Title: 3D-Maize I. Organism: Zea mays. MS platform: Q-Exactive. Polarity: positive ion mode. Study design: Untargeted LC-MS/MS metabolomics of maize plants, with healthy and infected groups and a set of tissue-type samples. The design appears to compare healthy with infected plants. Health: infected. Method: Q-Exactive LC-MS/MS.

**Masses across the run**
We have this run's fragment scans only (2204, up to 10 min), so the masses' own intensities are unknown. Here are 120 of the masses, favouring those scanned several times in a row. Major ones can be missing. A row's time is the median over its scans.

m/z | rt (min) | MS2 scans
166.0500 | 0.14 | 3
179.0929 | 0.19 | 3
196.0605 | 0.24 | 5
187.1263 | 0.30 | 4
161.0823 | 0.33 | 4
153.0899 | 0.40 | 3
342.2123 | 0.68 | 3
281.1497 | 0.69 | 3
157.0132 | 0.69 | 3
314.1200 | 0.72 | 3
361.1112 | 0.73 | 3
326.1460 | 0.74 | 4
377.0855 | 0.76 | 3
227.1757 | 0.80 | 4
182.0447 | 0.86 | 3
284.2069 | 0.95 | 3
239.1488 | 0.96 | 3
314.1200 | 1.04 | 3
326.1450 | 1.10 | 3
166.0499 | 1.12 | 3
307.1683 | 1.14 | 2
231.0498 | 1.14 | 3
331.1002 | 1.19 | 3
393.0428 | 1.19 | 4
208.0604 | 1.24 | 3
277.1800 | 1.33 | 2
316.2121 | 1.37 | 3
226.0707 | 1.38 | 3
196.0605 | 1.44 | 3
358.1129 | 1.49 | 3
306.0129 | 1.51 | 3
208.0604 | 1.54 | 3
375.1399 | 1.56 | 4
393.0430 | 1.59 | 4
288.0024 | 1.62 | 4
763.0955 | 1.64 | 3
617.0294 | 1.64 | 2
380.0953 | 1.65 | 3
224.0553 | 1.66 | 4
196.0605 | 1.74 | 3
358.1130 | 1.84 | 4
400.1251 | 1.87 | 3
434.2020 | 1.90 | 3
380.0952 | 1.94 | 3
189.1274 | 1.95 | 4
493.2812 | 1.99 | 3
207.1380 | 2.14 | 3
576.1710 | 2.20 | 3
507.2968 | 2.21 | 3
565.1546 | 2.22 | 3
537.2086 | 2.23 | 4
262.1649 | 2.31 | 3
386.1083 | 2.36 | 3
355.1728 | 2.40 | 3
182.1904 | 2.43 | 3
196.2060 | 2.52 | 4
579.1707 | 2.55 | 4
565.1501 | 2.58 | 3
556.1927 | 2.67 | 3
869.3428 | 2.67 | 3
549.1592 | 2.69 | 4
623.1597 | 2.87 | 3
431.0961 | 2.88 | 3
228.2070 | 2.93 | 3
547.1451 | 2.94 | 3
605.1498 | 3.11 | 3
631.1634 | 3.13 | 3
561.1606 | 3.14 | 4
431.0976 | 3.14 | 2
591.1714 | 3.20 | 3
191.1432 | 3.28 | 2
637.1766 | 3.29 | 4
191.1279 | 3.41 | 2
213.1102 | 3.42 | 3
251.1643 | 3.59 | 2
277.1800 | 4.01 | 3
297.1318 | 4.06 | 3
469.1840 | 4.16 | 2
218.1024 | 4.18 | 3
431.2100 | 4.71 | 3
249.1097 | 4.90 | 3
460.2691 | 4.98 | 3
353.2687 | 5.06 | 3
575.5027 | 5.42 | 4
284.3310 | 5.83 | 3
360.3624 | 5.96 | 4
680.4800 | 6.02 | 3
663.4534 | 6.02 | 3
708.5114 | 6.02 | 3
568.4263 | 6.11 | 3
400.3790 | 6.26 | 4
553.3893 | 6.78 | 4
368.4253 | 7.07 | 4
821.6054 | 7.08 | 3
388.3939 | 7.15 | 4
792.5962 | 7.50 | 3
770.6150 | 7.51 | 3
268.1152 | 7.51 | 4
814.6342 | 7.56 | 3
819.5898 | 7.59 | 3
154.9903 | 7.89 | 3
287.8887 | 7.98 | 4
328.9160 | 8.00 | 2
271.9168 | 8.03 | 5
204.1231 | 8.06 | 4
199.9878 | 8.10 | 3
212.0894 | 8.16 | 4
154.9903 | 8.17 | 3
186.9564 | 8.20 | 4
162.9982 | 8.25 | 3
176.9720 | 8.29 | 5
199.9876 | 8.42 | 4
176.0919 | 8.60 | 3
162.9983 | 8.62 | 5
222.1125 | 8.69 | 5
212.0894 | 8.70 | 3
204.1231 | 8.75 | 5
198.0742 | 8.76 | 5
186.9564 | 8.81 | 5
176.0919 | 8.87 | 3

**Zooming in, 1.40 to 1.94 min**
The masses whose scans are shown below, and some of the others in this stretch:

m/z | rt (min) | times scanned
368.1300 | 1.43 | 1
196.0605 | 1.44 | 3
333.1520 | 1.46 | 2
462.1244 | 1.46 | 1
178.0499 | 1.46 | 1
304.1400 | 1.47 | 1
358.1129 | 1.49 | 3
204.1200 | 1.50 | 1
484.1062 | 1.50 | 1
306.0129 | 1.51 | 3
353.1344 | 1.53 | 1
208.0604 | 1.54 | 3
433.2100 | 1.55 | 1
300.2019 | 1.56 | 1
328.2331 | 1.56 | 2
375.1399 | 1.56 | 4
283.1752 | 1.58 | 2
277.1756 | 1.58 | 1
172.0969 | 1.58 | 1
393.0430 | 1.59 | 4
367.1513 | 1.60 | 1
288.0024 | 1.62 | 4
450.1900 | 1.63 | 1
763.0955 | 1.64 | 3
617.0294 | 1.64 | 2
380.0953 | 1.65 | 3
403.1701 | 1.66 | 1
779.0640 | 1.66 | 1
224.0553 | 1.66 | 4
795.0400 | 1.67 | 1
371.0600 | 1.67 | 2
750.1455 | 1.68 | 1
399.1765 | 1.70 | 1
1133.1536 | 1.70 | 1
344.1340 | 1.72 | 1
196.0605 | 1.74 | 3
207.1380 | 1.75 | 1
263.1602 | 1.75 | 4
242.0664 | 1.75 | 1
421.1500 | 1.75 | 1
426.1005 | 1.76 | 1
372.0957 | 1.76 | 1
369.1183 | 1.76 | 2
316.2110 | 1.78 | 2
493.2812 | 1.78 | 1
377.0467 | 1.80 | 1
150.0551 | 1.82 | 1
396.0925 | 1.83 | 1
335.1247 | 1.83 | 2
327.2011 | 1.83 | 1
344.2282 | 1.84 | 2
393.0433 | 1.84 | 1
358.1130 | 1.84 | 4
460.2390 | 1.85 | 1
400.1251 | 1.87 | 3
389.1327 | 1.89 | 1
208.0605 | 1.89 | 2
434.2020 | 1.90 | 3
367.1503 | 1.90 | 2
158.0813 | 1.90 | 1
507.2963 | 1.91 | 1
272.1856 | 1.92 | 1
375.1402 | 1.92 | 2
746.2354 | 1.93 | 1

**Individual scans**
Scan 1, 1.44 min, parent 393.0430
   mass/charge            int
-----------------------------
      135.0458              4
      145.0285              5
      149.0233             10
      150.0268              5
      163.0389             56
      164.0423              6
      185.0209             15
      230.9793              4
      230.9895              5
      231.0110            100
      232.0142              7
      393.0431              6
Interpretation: [M+Na]+ of C15H14O11; best candidate, uncertain: 2-O-Caffeoylhydroxycitric acid, O=C(O)CC(O)(C(=O)O)C(OC(=O)C=Cc1ccc(O)c(O)c1)C(=O)O.
Possible structures for C15H14O11 [M+Na]+ (probability): 2-O-Caffeoylhydroxycitric acid, O=C(O)CC(O)(C(=O)O)C(OC(=O)C=Cc1ccc(O)c(O)c1)C(=O)O: 0.59; not listed: 0.41

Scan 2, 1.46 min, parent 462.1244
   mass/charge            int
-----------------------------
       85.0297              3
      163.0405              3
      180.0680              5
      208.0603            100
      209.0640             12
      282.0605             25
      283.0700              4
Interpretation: Best ion formula, uncertain: C18H24NO13+.

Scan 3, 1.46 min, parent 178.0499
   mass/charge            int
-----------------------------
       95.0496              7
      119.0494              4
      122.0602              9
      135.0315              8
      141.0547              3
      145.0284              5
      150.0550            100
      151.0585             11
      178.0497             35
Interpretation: The ion is C9H8NO3+.

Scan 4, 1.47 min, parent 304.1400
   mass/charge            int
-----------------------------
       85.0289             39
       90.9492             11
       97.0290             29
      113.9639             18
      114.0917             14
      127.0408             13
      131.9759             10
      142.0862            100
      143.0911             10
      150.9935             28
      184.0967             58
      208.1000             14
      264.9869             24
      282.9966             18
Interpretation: Ion C13H22NO7+, likely [M+H]+ of C13H21NO7; structure open. This scan alone may not settle the call.

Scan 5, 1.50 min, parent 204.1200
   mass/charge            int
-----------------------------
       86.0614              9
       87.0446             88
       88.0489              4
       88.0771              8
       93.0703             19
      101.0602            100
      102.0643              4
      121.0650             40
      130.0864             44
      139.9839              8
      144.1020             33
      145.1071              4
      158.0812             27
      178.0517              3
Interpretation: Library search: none. Formula: undetermined. By mass alone: 130.0864 C6H12NO2+.

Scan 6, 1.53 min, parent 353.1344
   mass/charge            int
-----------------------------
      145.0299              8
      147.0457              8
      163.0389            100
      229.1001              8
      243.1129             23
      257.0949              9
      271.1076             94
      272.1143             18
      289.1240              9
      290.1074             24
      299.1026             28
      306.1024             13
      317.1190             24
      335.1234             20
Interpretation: Ion C16H21N2O7+, likely [M+H]+ of C16H20N2O7; structure open. This scan alone may not settle the call.

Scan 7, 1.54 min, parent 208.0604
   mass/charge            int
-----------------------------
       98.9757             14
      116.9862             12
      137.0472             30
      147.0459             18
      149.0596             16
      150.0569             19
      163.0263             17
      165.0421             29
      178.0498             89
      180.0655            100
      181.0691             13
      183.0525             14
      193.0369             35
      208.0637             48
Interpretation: The ion is C10H10NO4+.

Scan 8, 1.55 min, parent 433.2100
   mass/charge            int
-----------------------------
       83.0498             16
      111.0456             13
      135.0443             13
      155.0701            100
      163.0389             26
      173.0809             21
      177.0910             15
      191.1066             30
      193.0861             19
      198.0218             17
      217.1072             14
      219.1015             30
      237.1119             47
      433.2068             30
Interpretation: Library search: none. Formula: undetermined. By mass alone: 83.0498 C5H7O+.

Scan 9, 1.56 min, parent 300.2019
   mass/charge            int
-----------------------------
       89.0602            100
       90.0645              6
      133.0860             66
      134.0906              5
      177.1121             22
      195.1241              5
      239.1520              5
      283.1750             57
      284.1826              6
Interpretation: C12H26O7, seen as [M+NH4]+; assigned to Hexaethylene glycol, OCCOCCOCCOCCOCCOCCO. Likely class: Organooxygen compounds.
Possible structures for C12H26O7 [M+NH4]+ (probability): Hexaethylene glycol, OCCOCCOCCOCCOCCOCCO: 0.93; not listed: 0.07

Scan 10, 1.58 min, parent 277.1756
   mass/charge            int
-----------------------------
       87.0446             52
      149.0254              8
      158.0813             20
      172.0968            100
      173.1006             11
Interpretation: Best ion formula, uncertain: C12H25N2O5+.

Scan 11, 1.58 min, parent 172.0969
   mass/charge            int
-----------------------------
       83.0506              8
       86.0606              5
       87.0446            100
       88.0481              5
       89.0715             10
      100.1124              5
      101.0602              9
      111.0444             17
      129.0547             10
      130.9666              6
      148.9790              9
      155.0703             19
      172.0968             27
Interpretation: The ion is C8H14NO3+.

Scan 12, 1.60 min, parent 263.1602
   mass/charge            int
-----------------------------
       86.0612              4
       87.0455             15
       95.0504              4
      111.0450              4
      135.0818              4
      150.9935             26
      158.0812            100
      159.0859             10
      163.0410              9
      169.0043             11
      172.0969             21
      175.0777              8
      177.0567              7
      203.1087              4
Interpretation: Best ion formula, uncertain: C11H23N2O5+. This scan alone may not settle the call.

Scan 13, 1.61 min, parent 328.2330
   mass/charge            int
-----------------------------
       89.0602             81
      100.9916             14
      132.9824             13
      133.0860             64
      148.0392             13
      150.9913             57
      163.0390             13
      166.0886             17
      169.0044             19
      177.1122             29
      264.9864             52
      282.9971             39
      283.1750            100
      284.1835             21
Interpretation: Ion C14H34NO7+, likely [M+NH4]+ of C14H30O7; structure open. Likely class: Organooxygen compounds.
Possible structures for C14H30O7 [M+NH4]+ (probability): CCOCCOCCOCCOCCOCCOCCO: 0.18; CCC(O)COCCOCCOCCOCCOCCO: 0.06; not listed: 0.76

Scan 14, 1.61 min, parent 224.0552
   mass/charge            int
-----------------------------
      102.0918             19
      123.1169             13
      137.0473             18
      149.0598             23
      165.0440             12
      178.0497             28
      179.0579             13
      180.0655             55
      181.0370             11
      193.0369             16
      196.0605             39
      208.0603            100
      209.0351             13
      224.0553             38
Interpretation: The ion is C10H10NO5+.
Possible structures (probability): 6,7-dimethoxy-4H-1,4-benzoxazine-2,3-dione, COc1cc2[nH]c(=O)c(=O)oc2cc1OC as [M+H]+: 0.10; 2,4-Dihydroxy-6,7-dimethoxy-2H-1,4-benzoxazin-3(4H)-one, COc1cc2c(cc1OC)N(O)C(=O)C(O)O2 as [M+H-H2O]+: 0.04; 2,4-Dihydroxy-7,8-dimethoxy-2H-1,4-benzoxazin-3(4H)-one, COc1ccc2c(c1OC)OC(O)C(=O)N2O as [M+H-H2O]+: 0.04; not listed: 0.82

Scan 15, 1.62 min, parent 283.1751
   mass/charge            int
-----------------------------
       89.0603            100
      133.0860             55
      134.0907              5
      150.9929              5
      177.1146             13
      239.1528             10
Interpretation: Comes out with scan 9, and together they fit one molecule, C12H26O7, as [M+NH4]+ there and [M+H]+ here. Putatively Hexaethylene glycol (C12H26O7, [M+H]+): O(CCOCCOCCO)CCOCCOCCO

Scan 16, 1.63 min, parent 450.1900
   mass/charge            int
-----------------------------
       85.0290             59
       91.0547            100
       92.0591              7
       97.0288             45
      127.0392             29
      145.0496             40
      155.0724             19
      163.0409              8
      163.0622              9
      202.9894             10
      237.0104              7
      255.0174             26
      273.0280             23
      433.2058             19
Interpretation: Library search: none. Formula: undetermined. By mass alone: 127.0392 C6H7O3+, 97.0288 C5H5O2+, 91.0547 C7H7+, 85.0290 C4H5O2+.

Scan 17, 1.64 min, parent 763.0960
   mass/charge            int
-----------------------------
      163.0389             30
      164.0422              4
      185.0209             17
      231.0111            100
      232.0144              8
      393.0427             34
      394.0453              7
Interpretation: This mass peaks at the same time as that of scan 1, and together they fit one molecule, C15H14O11, as [M+Na]+ there and [2M+Na]+ here. The ion is then C30H28NaO22+.

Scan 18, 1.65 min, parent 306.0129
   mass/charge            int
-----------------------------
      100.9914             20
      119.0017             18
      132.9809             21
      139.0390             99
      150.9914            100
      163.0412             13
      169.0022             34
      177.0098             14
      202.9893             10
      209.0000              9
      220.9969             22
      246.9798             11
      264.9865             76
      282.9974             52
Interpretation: Likely calcium adduct ion: CaC9H11N2O6Na+.

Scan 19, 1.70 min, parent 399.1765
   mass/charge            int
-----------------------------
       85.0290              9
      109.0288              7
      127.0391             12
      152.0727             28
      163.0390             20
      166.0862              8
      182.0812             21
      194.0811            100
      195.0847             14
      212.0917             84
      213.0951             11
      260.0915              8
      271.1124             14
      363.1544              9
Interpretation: Ion C18H27N2O8+, likely [M+H]+ of C18H26N2O8; structure open.

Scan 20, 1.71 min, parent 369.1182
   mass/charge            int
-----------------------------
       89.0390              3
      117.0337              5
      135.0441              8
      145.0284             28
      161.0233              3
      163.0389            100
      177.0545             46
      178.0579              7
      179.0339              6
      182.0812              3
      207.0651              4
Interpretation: Ion C17H21O9+, likely [M+H]+ of C17H20O9; structure open.
Possible structures for C17H20O9 [M+H]+ (probability): 4-Feruloylquinic acid, COc1cc(C=CC(=O)OC2C(O)CC(O)(C(=O)O)CC2O)ccc1O: 0.09; 3-O-Feruloylquinic acid, COc1cc(C=CC(=O)OC2CC(O)(C(=O)O)CC(O)C2O)ccc1O: 0.08; COc1ccc(C=CC(=O)OC2C(O)CC(O)(C(=O)O)CC2O)cc1O: 0.03; not listed: 0.80

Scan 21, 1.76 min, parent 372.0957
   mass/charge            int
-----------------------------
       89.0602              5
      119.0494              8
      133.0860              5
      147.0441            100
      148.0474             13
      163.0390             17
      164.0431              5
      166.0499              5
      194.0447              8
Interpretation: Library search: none. Formula candidates: C19H15N3NaO4+ 0.22.

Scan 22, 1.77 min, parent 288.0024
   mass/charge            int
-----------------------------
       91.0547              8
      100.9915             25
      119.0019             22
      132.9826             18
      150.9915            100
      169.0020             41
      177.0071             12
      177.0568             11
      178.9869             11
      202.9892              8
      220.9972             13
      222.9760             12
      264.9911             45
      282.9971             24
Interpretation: Likely calcium adduct ion: CaC9H9N2O5Na+.

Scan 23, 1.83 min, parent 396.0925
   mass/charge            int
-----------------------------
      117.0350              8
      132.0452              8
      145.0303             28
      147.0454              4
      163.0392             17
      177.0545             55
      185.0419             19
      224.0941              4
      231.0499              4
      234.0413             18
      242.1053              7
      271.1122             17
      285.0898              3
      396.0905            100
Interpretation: [M+Na]+ of C15H19NO10; a weak lead is DIMBOA + O-Hex, COc1ccc2c(c1)OC(OC1OC(CO)C(O)C(O)C1O)C(=O)N2O or something close to it. This scan alone may not settle the call.

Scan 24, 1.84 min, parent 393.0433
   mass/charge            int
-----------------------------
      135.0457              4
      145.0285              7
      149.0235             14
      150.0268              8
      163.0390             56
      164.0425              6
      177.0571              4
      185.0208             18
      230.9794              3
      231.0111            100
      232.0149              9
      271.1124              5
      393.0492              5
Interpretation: [M+Na]+ of C15H14O11; best candidate, uncertain: 2-O-Caffeoylhydroxycitric acid, O=C(O)CC(O)(C(=O)O)C(OC(=O)C=Cc1ccc(O)c(O)c1)C(=O)O.
Possible structures for C15H14O11 [M+Na]+ (probability): 2-O-Caffeoylhydroxycitric acid, O=C(O)CC(O)(C(=O)O)C(OC(=O)C=Cc1ccc(O)c(O)c1)C(=O)O: 0.59; not listed: 0.41

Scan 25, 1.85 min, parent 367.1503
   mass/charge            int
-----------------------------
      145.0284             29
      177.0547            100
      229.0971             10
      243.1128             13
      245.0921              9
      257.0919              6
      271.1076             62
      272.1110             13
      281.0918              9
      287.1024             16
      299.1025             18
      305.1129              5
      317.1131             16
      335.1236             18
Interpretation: Ion C17H23N2O7+, likely [M+H]+ of C17H22N2O7; structure open.

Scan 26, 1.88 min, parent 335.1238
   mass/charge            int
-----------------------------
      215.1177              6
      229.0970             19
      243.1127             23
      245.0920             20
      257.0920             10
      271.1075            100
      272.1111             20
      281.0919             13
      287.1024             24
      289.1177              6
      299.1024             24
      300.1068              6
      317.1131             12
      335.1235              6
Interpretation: Ion C16H19N2O6+, likely [M+H]+ of C16H18N2O6; structure open.

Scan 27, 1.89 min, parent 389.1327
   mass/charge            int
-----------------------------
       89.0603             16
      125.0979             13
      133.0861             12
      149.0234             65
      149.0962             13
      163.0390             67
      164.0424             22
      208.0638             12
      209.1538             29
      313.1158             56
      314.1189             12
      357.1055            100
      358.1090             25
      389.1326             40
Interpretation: Comes out with scan 25, and the two masses fit one molecule, C17H22N2O7, as [M+H]+ there and [M+Na]+ here. So this ion is probably C17H22N2NaO7+.

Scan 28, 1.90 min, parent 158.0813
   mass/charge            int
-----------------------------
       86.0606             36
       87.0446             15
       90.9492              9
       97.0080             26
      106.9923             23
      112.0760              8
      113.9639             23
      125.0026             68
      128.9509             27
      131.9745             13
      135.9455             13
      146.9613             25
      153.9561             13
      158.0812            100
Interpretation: The ion is C7H12NO3+. Another ion of the same compound would help confirm this. Much of the strong signal is not assigned to this ion.

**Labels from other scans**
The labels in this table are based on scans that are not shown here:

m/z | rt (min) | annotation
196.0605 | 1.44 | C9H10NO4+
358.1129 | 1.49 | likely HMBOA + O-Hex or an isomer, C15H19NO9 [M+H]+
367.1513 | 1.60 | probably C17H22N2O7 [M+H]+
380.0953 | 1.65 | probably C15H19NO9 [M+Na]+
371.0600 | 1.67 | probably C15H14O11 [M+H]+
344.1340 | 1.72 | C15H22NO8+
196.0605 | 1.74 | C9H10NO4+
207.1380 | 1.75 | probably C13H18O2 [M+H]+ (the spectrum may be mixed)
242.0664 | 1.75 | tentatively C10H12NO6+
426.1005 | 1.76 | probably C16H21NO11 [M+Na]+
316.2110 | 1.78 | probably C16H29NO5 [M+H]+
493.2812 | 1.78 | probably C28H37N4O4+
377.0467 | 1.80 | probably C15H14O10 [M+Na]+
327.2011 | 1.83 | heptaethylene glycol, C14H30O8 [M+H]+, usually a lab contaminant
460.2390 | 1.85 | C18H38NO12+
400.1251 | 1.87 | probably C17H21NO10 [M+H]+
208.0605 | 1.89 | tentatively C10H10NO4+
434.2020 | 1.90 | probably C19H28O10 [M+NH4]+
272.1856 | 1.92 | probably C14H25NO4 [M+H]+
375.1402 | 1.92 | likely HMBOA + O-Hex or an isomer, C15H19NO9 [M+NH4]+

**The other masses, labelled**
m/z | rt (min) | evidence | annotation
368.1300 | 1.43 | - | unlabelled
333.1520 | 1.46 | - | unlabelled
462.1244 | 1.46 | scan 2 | tentatively C18H24NO13+
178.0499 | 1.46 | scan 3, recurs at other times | C9H8NO3+ (perhaps background, or a peak's tail)
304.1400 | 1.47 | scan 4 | probably C13H21NO7 [M+H]+
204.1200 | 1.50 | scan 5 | unlabelled
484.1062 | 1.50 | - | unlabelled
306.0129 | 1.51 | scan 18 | probably a calcium adduct ion
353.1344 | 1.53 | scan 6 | probably C16H20N2O7 [M+H]+
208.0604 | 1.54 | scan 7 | C10H10NO4+
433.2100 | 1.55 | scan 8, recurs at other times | unlabelled (perhaps background, or a peak's tail)
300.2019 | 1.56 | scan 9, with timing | probably [M+NH4]+ of the molecule that gives 283.1752 (putatively Hexaethylene glycol), usually a lab contaminant
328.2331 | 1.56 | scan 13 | probably C14H30O7 [M+NH4]+
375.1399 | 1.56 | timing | probably [M+NH4]+ of the molecule that gives 358.1129 (likely HMBOA + O-Hex or an isomer)
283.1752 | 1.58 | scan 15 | putatively Hexaethylene glycol, C12H26O7 [M+H]+, usually a lab contaminant
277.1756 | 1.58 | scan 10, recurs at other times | tentatively C12H25N2O5+ (perhaps background, or a peak's tail)
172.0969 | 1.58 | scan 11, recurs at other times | C8H14NO3+ (perhaps background, or a peak's tail)
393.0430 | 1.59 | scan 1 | tentatively 2-O-Caffeoylhydroxycitric acid, C15H14O11 [M+Na]+
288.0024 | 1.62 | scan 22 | probably a calcium adduct ion
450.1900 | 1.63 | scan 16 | unlabelled
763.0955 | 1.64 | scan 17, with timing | probably [2M+Na]+ of the molecule that gives 393.0430 (tentatively 2-O-Caffeoylhydroxycitric acid)
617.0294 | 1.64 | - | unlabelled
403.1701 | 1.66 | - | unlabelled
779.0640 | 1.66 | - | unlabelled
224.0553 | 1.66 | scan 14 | C10H10NO5+
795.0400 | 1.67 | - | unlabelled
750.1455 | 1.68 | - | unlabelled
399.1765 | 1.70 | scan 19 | probably C18H26N2O8 [M+H]+
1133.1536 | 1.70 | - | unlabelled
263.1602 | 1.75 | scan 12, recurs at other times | tentatively C11H23N2O5+ (perhaps background, or a peak's tail)
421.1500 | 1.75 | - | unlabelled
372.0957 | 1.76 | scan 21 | unlabelled
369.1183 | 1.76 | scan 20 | probably C17H20O9 [M+H]+
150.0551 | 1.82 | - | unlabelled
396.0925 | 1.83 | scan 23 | tentatively DIMBOA + O-Hex or an isomer, C15H19NO10 [M+Na]+
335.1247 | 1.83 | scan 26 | probably C16H18N2O6 [M+H]+
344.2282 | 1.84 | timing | probably [M+NH4]+ of the molecule that gives 327.2011 (heptaethylene glycol), usually a lab contaminant
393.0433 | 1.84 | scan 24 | tentatively 2-O-Caffeoylhydroxycitric acid, C15H14O11 [M+Na]+
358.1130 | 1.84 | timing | probably [M+H]+ of the molecule that gives 375.1402 (likely HMBOA + O-Hex or an isomer)
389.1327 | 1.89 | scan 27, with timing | probably [M+Na]+ of the molecule that gives 367.1503 (C17H22N2O7)
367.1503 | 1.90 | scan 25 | probably C17H22N2O7 [M+H]+
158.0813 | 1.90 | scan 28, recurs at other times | probably C7H12NO3+ (the spectrum may be mixed) (perhaps background, or a peak's tail)
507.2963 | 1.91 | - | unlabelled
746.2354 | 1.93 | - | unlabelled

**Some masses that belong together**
- At 1.49 min, 2 masses probably come from one molecule, likely HMBOA + O-Hex or an isomer (C15H19NO9): 358.1129 [M+H]+ and 375.1399 [M+NH4]+.
- At 1.58 min, 2 masses probably come from one molecule, putatively Hexaethylene glycol (C12H26O7), usually a lab contaminant: 283.1752 [M+H]+ and 300.2019 [M+NH4]+.
- At 1.59 min, 2 masses probably come from one molecule, tentatively 2-O-Caffeoylhydroxycitric acid (C15H14O11): 393.0430 [M+Na]+ and 763.0955 [2M+Na]+.
- At 1.83 min, 2 masses probably come from one molecule, heptaethylene glycol (C14H30O8), usually a lab contaminant: 327.2011 [M+H]+ and 344.2282 [M+NH4]+.
- At 1.90 min, 2 masses probably come from one molecule, C17H22N2O7: 367.1503 [M+H]+ and 389.1327 [M+Na]+.
- At 1.92 min, 2 masses probably come from one molecule, likely HMBOA + O-Hex or an isomer (C15H19NO9): 375.1402 [M+NH4]+ and 358.1130 [M+H]+.